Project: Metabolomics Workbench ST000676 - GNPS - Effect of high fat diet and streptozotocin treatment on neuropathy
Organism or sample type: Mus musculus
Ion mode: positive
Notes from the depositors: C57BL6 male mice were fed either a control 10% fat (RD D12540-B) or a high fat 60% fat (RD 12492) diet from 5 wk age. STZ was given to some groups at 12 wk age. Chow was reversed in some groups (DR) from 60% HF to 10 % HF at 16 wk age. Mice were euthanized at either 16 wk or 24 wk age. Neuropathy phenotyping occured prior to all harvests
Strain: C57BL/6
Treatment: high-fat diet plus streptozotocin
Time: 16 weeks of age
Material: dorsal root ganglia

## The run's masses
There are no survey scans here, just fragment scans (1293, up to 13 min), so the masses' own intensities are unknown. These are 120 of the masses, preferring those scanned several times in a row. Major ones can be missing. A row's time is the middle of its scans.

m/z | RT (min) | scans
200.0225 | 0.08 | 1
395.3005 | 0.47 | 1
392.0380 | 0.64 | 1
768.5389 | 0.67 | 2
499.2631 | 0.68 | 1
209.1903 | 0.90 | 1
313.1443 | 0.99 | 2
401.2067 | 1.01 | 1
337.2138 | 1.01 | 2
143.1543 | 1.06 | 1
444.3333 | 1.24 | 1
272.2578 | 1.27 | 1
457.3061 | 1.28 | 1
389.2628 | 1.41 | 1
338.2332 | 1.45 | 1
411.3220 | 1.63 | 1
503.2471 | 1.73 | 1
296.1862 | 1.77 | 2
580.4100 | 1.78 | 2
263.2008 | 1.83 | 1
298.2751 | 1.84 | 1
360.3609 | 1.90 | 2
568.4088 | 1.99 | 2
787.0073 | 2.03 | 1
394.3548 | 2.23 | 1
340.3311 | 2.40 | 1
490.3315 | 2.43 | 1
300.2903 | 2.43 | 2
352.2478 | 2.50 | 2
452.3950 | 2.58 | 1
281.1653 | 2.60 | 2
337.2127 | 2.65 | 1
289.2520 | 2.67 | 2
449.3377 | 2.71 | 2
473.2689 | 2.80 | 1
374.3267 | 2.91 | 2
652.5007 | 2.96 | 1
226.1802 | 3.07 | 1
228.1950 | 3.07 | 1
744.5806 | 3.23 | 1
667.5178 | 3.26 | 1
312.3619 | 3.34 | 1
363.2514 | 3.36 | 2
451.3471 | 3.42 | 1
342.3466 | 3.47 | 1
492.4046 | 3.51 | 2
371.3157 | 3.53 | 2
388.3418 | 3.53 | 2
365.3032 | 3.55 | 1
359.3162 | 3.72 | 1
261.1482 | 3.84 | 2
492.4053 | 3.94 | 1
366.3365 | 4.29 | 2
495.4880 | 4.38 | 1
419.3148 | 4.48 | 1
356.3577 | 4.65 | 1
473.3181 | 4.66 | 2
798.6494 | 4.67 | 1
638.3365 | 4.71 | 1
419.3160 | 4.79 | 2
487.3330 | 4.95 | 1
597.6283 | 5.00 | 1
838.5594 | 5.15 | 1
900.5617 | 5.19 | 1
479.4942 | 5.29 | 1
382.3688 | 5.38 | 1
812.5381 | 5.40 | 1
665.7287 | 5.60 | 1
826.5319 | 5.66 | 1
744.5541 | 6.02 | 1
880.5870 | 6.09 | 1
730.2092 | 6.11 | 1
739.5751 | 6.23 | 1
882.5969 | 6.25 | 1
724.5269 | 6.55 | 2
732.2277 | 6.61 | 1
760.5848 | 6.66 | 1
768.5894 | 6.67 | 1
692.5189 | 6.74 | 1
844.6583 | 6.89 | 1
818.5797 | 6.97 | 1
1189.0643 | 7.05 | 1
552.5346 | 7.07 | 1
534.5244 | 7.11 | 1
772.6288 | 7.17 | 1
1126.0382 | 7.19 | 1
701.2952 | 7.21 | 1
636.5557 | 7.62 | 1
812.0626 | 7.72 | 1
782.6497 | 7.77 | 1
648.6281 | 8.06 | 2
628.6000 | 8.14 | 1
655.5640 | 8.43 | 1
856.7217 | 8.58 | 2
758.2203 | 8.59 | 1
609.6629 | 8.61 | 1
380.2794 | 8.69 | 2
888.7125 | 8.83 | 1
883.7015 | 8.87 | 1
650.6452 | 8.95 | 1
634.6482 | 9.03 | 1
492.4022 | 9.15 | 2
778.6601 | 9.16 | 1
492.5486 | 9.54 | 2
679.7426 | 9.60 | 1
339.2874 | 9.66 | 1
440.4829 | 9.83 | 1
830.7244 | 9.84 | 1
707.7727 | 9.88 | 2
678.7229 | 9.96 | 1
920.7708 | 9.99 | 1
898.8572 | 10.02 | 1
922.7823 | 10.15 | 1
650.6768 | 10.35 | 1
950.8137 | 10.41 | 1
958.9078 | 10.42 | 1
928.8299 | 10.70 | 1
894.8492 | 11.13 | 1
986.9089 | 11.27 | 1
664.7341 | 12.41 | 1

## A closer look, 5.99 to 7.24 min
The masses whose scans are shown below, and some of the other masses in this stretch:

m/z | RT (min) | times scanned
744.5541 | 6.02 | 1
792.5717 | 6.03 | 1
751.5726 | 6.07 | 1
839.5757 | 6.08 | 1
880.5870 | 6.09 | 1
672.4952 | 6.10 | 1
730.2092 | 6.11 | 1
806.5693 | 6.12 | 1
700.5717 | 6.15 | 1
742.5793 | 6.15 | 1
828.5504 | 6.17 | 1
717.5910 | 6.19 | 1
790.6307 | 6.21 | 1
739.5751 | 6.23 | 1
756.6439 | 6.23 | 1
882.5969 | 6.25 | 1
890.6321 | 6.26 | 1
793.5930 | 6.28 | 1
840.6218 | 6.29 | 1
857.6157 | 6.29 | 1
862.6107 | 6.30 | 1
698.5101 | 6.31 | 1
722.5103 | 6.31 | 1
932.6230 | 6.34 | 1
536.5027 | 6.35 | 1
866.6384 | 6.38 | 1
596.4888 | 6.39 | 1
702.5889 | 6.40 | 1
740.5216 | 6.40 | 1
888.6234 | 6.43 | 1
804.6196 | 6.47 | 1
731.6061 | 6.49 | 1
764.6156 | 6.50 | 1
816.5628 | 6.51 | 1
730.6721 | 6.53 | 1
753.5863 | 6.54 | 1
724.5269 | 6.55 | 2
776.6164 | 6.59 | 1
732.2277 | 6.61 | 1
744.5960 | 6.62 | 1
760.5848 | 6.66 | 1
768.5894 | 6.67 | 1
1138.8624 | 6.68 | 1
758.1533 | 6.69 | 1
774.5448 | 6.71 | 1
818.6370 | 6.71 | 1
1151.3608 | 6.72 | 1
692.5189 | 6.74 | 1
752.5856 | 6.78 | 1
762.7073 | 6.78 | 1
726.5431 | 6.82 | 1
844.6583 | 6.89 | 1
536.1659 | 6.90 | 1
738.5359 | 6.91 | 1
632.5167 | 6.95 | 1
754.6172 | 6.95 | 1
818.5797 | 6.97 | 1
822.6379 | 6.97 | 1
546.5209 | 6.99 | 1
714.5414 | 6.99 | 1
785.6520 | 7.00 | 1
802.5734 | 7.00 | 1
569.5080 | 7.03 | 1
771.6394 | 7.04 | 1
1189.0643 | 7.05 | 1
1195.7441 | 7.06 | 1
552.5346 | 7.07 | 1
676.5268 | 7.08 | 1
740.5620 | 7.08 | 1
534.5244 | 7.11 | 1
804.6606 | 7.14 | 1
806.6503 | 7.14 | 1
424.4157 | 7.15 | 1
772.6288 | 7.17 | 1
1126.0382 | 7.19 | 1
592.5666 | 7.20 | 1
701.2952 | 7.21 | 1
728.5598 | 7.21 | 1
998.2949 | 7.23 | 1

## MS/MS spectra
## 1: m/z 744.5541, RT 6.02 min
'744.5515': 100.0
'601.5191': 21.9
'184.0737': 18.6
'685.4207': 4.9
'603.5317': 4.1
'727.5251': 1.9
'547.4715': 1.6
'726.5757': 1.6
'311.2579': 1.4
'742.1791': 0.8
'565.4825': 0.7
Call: Ion formula probably C41H79NO8P+. Confidence 0.77. Class: Glycerophospholipids.
Fragment ions:
184.0737 = C5H15NO4P+
311.2579 = C19H35O3+
547.4715 = C35H63O4+
601.5191 = C39H69O4+
727.5251 = C41H76O8P+ loss of NH3
744.5515 = C41H79NO8P+ (precursor)

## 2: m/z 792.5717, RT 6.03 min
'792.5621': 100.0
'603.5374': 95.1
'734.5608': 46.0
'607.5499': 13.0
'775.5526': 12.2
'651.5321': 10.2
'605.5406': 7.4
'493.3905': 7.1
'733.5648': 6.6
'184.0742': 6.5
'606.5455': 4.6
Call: Level 3: PG 36:2 | C42H79O10P | [M+NH4]+. Only the total of carbons and double bonds is known.
Fragment ions:
493.3905 = C30H53O5+
603.5374 = C39H71O4+
606.5455 = C38H72NO4+
651.5321 = C36H76O7P+
775.5526 = C42H80O10P+ loss of NH3

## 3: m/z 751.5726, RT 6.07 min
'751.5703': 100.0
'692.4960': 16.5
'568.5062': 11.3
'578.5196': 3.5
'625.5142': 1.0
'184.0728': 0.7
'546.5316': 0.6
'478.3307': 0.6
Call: Likely the lipid SM 36:2;O2 (C41H81N2O6P, [M+Na]+). Confidence 0.88.
Fragment ions:
692.4960 = C38H72NNaO6P+ loss of C3H9N
751.5703 = C41H81N2NaO6P+ (precursor)

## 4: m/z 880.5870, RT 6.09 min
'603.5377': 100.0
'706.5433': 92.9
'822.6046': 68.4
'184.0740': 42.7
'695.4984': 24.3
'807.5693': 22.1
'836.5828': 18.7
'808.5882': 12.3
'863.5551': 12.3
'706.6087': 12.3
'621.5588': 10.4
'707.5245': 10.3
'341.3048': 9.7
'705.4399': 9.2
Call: Ion formula probably C45H87NO13P+. Confidence 0.89. Class: Glycerophospholipids. This scan alone may not settle the call.
Fragment ions:
184.0740 = C5H15NO4P+
341.3048 = C21H41O3+
695.4984 = C39H69NO9+•
706.5433 = C38H76NO10+
707.5245 = C38H76O9P+

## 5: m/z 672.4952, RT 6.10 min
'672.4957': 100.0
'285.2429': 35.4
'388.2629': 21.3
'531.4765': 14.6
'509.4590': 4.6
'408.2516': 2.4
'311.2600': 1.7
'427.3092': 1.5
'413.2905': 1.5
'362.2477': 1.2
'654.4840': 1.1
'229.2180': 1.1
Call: A weak lead: PE O-32:3, C37H70NO7P, [M+H]+. Confidence 0.66.
Fragment ions:
285.2429 = C17H33O3+
311.2600 = C19H35O3+
388.2629 = C20H39NO4P+
408.2516 = C19H39NO6P+
531.4765 = C35H63O3+
672.4957 = C37H71NO7P+ (precursor)

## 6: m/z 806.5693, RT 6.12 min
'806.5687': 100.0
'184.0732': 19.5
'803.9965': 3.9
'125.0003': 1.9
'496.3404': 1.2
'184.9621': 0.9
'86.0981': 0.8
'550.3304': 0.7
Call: PC 38:6, C46H80NO8P, [M+H]+; phosphatidylcholine by its class-specific fragments.
Fragment ions:
125.0003 = C2H6O4P+
184.0732 = C5H15NO4P+
806.5687 = C46H81NO8P+ (precursor)

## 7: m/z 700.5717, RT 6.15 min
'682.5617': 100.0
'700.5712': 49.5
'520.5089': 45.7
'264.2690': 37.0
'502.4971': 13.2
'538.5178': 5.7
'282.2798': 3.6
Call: The fragments point to hexosylceramide: HexCer 18:1;O2/16:0, C40H77NO8, [M+H]+.
Fragment ions:
264.2690 = C18H34N+
502.4971 = C34H64NO+
520.5089 = C34H66NO2+
538.5178 = C34H68NO3+
682.5617 = C40H76NO7+ loss of H2O
700.5712 = C40H78NO8+ (precursor)

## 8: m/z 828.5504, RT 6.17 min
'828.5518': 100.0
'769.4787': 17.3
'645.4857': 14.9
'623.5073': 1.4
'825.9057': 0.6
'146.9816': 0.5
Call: Elutes with scan 6, and the two masses fit one molecule, C46H80NO8P, as [M+H]+ there and [M+Na]+ here. That would make the ion C46H80NNaO8P+.
Fragment ions:
769.4787 = C43H71NaO8P+ loss of C3H9N
828.5518 = C46H80NNaO8P+ (precursor)

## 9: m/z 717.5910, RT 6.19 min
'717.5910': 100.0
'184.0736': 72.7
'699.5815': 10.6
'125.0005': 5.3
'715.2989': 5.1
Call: Level 3: SM 35:1;O2 | C40H81N2O6P | [M+H]+. Only the total of carbons and double bonds is known.
Fragment ions:
125.0005 = C2H6O4P+
184.0736 = C5H15NO4P+
699.5815 = C40H80N2O5P+ loss of H2O
717.5910 = C40H82N2O6P+ (precursor)

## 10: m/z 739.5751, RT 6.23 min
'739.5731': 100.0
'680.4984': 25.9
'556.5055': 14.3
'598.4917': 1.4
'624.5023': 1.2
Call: Elutes with scan 9, and together they fit one molecule, C40H81N2O6P, as [M+H]+ there and [M+Na]+ here. That would make the ion C40H81N2NaO6P+.
Fragment ions:
556.5055 = C35H67NNaO2+
680.4984 = C37H72NNaO6P+ loss of C3H9N
739.5731 = C40H81N2NaO6P+ (precursor)

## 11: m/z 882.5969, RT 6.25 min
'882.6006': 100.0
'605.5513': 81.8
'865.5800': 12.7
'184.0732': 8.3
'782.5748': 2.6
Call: Ion formula probably C45H87NO13P+. What was isolated is the M+2 isotope of that ion. Confidence 0.51.

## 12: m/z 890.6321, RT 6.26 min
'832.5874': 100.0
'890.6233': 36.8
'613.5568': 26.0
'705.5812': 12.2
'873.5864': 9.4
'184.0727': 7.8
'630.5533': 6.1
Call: Ion formula probably C48H90NO11S+. What was isolated is the M+2 isotope of that ion.

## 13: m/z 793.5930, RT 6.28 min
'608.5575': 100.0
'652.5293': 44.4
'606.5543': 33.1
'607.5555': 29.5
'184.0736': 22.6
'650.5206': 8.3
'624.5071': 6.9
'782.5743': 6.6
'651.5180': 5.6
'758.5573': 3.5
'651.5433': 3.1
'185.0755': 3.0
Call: Ion formula probably C46H83NO7P+. What was isolated is the M+1 isotope of that ion.

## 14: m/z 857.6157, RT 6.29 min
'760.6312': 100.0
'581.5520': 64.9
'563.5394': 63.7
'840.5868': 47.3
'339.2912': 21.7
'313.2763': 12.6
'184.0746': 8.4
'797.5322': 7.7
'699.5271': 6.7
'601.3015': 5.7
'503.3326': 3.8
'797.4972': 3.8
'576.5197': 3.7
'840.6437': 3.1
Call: Ion formula probably C50H86N2O7P+. This ion alone may not settle the call. Confidence 0.63.
Fragment ions:
563.5394 = C37H71O3+
840.5868 = C50H83NO7P+ loss of NH3

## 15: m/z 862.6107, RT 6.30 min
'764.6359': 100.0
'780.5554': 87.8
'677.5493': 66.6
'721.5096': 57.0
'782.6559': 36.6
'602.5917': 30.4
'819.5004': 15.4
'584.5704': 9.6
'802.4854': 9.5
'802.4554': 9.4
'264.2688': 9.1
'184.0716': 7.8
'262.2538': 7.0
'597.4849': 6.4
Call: Ion formula C46H88NO11S+; adduct and structure open. This scan alone may not settle the call.

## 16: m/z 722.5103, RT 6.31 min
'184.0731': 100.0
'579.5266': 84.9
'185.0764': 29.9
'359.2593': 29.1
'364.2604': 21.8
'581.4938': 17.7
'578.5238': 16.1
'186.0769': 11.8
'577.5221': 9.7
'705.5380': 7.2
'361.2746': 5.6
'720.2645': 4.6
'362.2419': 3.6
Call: Ion formula probably C41H73NO7P+. Confidence 0.78. Class: Glycerophospholipids.
Fragment ions:
184.0731 = C5H15NO4P+
359.2593 = C23H35O3+
361.2746 = C23H37O3+
364.2604 = C18H39NO4P+
581.4938 = C39H65O3+

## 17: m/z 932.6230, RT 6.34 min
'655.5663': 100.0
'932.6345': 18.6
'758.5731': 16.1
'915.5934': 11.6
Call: Level 3: PI 40:4 | C49H87O13P | [M+NH4]+.
Fragment ions:
655.5663 = C43H75O4+
758.5731 = C42H81NO8P+
915.5934 = C49H88O13P+ loss of NH3

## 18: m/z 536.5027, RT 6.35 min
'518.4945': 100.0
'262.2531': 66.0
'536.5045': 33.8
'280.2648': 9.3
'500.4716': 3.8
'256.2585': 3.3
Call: C34H66NO3+; most likely C34H65NO3 as [M+H]+. No structure assigned. Confidence 0.99. Class: Sphingolipids.
Fragment ions:
262.2531 = C18H32N+
280.2648 = C18H34NO+
518.4945 = C34H64NO2+ loss of H2O
536.5045 = C34H66NO3+ (precursor)

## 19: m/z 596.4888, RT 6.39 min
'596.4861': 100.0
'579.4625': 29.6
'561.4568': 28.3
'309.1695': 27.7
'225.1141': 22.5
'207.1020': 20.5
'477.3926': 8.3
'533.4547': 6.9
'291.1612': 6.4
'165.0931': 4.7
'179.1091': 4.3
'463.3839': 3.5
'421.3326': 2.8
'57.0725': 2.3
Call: Ion formula probably C35H66NO6+. Confidence 0.66.
Fragment ions:
207.1020 = C12H15O3+
225.1141 = C15H15NO+•
309.1695 = C17H25O5+
421.3326 = C26H45O4+
477.3926 = C30H53O4+
533.4547 = C34H61O4+ loss of CH5NO2
579.4625 = C35H63O6+ loss of NH3
596.4861 = C35H66NO6+ (precursor)

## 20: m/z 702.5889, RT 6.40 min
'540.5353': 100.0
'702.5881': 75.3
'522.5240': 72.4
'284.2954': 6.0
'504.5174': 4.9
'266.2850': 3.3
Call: Tentative: HexCer 34:0;O2 (C40H79NO8, [M+H]+). Belongs to hexosylceramide.
Fragment ions:
266.2850 = C18H36N+
284.2954 = C18H38NO+
522.5240 = C34H68NO2+
540.5353 = C34H70NO3+
702.5881 = C40H80NO8+ (precursor)

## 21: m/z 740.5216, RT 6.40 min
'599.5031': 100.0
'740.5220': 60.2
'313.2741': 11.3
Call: Ion formula C41H75NO8P+; adduct and structure open. Confidence 1.00. Class: Glycerophospholipids.
Fragment ions:
313.2741 = C19H37O3+
599.5031 = C39H67O4+
740.5220 = C41H75NO8P+ (precursor)

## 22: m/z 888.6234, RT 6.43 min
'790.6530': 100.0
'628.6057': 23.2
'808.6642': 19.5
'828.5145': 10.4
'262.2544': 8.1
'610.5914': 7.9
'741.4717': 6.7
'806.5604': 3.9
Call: Ion formula C48H90NO11S+; adduct and structure open.

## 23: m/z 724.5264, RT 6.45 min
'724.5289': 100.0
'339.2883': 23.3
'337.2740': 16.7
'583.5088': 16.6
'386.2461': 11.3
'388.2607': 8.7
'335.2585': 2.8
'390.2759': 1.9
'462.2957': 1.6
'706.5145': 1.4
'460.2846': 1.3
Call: A weak lead: PE O-36:5, C41H74NO7P, [M+H]+. Confidence 0.64.
Fragment ions:
335.2585 = C21H35O3+
337.2740 = C21H37O3+
339.2883 = C21H39O3+
388.2607 = C20H39NO4P+
390.2759 = C20H41NO4P+
460.2846 = C23H43NO6P+
462.2957 = C23H45NO6P+
583.5088 = C39H67O3+
706.5145 = C41H73NO6P+ loss of H2O
724.5289 = C41H75NO7P+ (precursor)

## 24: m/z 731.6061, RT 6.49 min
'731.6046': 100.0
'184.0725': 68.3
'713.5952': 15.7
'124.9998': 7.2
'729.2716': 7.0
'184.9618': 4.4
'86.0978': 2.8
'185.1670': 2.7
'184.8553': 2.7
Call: [M+H]+ of SM 36:1;O2, C41H83N2O6P (rule-based lipid annotation). Only the total of carbons and double bonds is known.
Fragment ions:
124.9998 = C2H6O4P+
184.0725 = C5H15NO4P+
713.5952 = C41H82N2O5P+ loss of H2O
731.6046 = C41H84N2O6P+ (precursor)

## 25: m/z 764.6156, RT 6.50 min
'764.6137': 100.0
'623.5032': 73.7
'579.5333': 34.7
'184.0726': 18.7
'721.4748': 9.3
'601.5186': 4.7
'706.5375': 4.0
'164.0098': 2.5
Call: A weak lead: PC O-34:0;O, C42H86NO8P, [M+H]+. Confidence 0.62.
Fragment ions:
184.0726 = C5H15NO4P+
579.5333 = C37H71O4+
601.5186 = C39H69O4+
623.5032 = C34H72O7P+
706.5375 = C38H77NO8P+ loss of C4H10
764.6137 = C42H87NO8P+ (precursor)

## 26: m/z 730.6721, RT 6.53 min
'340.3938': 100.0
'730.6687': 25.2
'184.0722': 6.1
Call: Ranked ion formulas (unconfirmed): C47H88NO4+ 0.59. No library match.

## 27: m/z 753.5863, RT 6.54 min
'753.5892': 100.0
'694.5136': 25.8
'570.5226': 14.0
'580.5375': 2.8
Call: Appears at about the same time as scan 24, and the two masses fit one molecule, C41H83N2O6P, as [M+H]+ there and [M+Na]+ here. The ion is then C41H83N2NaO6P+.
Fragment ions:
694.5136 = C38H74NNaO6P+ loss of C3H9N
753.5892 = C41H83N2NaO6P+ (precursor)

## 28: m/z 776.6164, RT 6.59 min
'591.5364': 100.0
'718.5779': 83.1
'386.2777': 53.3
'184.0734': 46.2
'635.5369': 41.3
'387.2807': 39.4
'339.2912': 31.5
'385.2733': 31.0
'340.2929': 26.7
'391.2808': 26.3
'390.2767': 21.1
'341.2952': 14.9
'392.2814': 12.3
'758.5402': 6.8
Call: Ion formula probably C43H87NO8P+. Confidence 0.59.
Fragment ions:
184.0734 = C5H15NO4P+
339.2912 = C21H39O3+
390.2767 = C20H41NO4P+
591.5364 = C38H71O4+
635.5369 = C36H76O6P+
718.5779 = C40H81NO7P+ loss of C3H6O
Possible structures for C43H86NO8P [M+H]+ (probability):
CCCCCCCCCCCCCCCCCC(=O)OC(COP(=O)([O-])OCC[N+](C)(C)C)OC(=O)CCCCCCCCCCCCCCCCC 0.06
other 0.94

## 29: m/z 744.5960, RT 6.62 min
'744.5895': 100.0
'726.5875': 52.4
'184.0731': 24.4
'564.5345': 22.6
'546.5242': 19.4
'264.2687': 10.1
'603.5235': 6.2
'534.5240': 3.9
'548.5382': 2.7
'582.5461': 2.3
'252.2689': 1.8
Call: Neutral losses: H2O to 726.5875, C6H12O6 to 564.5345. Ranked ion formulas (unconfirmed): C40H83NNaO9+ 0.52. If right, neutral C40H83NO9, [M+Na]+. Assuming C40H83NNaO9+: fragments: 726.5875 C40H81NNaO8+, 582.5461 C36H72NO4+, 564.5345 C34H71NNaO3+, 548.5382 C34H71NNaO2+, 546.5242 C34H69NNaO2+, 534.5240 C33H69NNaO2+, 264.2687 C18H34N+. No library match.

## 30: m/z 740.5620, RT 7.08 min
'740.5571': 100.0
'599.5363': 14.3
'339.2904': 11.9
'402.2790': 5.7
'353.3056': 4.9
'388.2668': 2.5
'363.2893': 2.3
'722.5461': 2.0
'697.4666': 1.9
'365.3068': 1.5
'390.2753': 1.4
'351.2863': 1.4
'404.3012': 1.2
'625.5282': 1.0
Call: Ion formula C42H79NO7P+; adduct and structure open. Confidence 0.97. Class: Glycerophospholipids.
Fragment ions:
339.2904 = C21H39O3+
353.3056 = C22H41O3+
363.2893 = C23H39O3+
365.3068 = C23H41O3+
390.2753 = C20H41NO4P+
722.5461 = C42H77NO6P+ loss of H2O
740.5571 = C42H79NO7P+ (precursor)

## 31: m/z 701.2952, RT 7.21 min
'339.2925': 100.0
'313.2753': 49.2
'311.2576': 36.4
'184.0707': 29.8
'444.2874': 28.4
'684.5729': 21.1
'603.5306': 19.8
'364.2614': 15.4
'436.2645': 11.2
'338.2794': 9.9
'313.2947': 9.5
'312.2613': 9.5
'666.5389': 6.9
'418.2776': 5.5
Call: Ranked ion formulas (unconfirmed): C39H40F3N4O5+ 0.52. If right, neutral C39H39F3N4O5, [M+H]+. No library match.

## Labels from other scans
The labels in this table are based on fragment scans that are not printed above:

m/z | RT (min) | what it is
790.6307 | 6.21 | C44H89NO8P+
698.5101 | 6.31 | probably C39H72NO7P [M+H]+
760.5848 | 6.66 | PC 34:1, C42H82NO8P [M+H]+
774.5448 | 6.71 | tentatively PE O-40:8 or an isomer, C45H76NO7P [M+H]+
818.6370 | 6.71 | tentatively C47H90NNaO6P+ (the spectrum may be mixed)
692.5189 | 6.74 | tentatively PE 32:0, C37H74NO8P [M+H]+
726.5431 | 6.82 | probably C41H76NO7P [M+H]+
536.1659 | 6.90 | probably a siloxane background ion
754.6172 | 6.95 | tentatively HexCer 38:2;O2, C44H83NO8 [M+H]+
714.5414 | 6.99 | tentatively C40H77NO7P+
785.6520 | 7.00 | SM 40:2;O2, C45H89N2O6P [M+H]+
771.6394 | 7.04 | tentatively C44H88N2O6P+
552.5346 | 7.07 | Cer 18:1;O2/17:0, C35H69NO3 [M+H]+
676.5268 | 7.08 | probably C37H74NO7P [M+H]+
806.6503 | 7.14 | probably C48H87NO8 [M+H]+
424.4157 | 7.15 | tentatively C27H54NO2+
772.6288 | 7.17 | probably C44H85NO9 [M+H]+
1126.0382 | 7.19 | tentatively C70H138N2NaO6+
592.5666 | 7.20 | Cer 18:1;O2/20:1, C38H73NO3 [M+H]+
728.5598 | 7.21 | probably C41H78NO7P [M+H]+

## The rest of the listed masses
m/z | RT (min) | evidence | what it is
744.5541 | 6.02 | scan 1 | tentatively C41H79NO8P+
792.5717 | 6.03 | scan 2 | PG 36:2 or its isomer BMP, C42H79O10P [M+NH4]+
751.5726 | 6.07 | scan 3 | likely SM 36:2;O2, C41H81N2O6P [M+Na]+
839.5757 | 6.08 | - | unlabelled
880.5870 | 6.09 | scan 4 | tentatively C45H87NO13P+
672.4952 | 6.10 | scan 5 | tentatively PE O-32:3, C37H70NO7P [M+H]+
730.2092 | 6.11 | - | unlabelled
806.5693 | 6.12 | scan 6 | PC 38:6, C46H80NO8P [M+H]+
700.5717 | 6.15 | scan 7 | HexCer 18:1;O2/16:0, C40H77NO8 [M+H]+
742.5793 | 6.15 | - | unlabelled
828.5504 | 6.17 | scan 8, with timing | probably [M+Na]+ of the molecule that gives 806.5693 (PC 38:6)
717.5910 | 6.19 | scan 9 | SM 35:1;O2, C40H81N2O6P [M+H]+
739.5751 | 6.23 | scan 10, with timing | probably [M+Na]+ of the molecule that gives 717.5910 (SM 35:1;O2)
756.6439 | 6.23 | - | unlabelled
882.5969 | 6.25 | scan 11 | perhaps an isotope peak of C45H87NO13P+
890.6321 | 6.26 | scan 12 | perhaps an isotope peak of C48H90NO11S+
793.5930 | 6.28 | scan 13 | perhaps an isotope peak of C46H83NO7P+
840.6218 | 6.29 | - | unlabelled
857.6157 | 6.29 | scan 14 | tentatively C50H86N2O7P+
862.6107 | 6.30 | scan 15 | probably C46H88NO11S+
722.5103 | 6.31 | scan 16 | tentatively C41H73NO7P+
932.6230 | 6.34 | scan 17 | PI 40:4, C49H87O13P [M+NH4]+
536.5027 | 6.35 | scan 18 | probably C34H65NO3 [M+H]+
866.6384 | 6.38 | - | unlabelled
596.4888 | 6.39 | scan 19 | tentatively C35H66NO6+
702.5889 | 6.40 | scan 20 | tentatively HexCer 34:0;O2 or an isomer, C40H79NO8 [M+H]+
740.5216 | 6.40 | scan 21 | C41H75NO8P+
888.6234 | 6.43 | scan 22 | probably C48H90NO11S+
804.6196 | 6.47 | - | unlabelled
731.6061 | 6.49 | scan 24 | SM 36:1;O2, C41H83N2O6P [M+H]+
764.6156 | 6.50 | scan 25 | tentatively PC O-34:0;O, C42H86NO8P [M+H]+
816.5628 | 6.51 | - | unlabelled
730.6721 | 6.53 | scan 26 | unlabelled
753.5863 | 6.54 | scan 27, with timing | probably [M+Na]+ of the molecule that gives 731.6061 (SM 36:1;O2)
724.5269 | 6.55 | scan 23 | tentatively PE O-36:5, C41H74NO7P [M+H]+
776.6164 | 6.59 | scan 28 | tentatively C43H87NO8P+
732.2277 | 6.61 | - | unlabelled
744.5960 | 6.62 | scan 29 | unlabelled
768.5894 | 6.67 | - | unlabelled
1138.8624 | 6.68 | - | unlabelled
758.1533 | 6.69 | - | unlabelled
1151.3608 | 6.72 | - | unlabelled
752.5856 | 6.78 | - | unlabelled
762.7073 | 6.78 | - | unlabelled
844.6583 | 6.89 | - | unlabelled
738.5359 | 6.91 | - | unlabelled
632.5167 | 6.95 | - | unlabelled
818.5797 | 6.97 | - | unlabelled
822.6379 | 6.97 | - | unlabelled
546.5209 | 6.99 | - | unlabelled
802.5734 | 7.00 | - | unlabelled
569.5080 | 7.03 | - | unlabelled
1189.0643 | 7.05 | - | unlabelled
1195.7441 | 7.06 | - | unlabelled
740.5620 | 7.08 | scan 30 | C42H79NO7P+
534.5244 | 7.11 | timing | probably [M+H-H2O]+ of the molecule that gives 552.5346 (Cer 18:1;O2/17:0)
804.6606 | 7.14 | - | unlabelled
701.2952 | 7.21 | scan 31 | unlabelled
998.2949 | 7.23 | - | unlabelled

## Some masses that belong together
- At 6.12 min, 2 masses probably come from one molecule, PC 38:6 (C46H80NO8P): 806.5693 [M+H]+ and 828.5504 [M+Na]+.
- At 6.19 min, 2 masses probably come from one molecule, SM 35:1;O2 (C40H81N2O6P): 717.5910 [M+H]+ and 739.5751 [M+Na]+.
- At 6.49 min, 2 masses probably come from one molecule, SM 36:1;O2 (C41H83N2O6P): 731.6061 [M+H]+ and 753.5863 [M+Na]+.
- At 7.07 min, 2 masses probably come from one molecule, Cer 18:1;O2/17:0 (C35H69NO3): 552.5346 [M+H]+ and 534.5244 [M+H-H2O]+.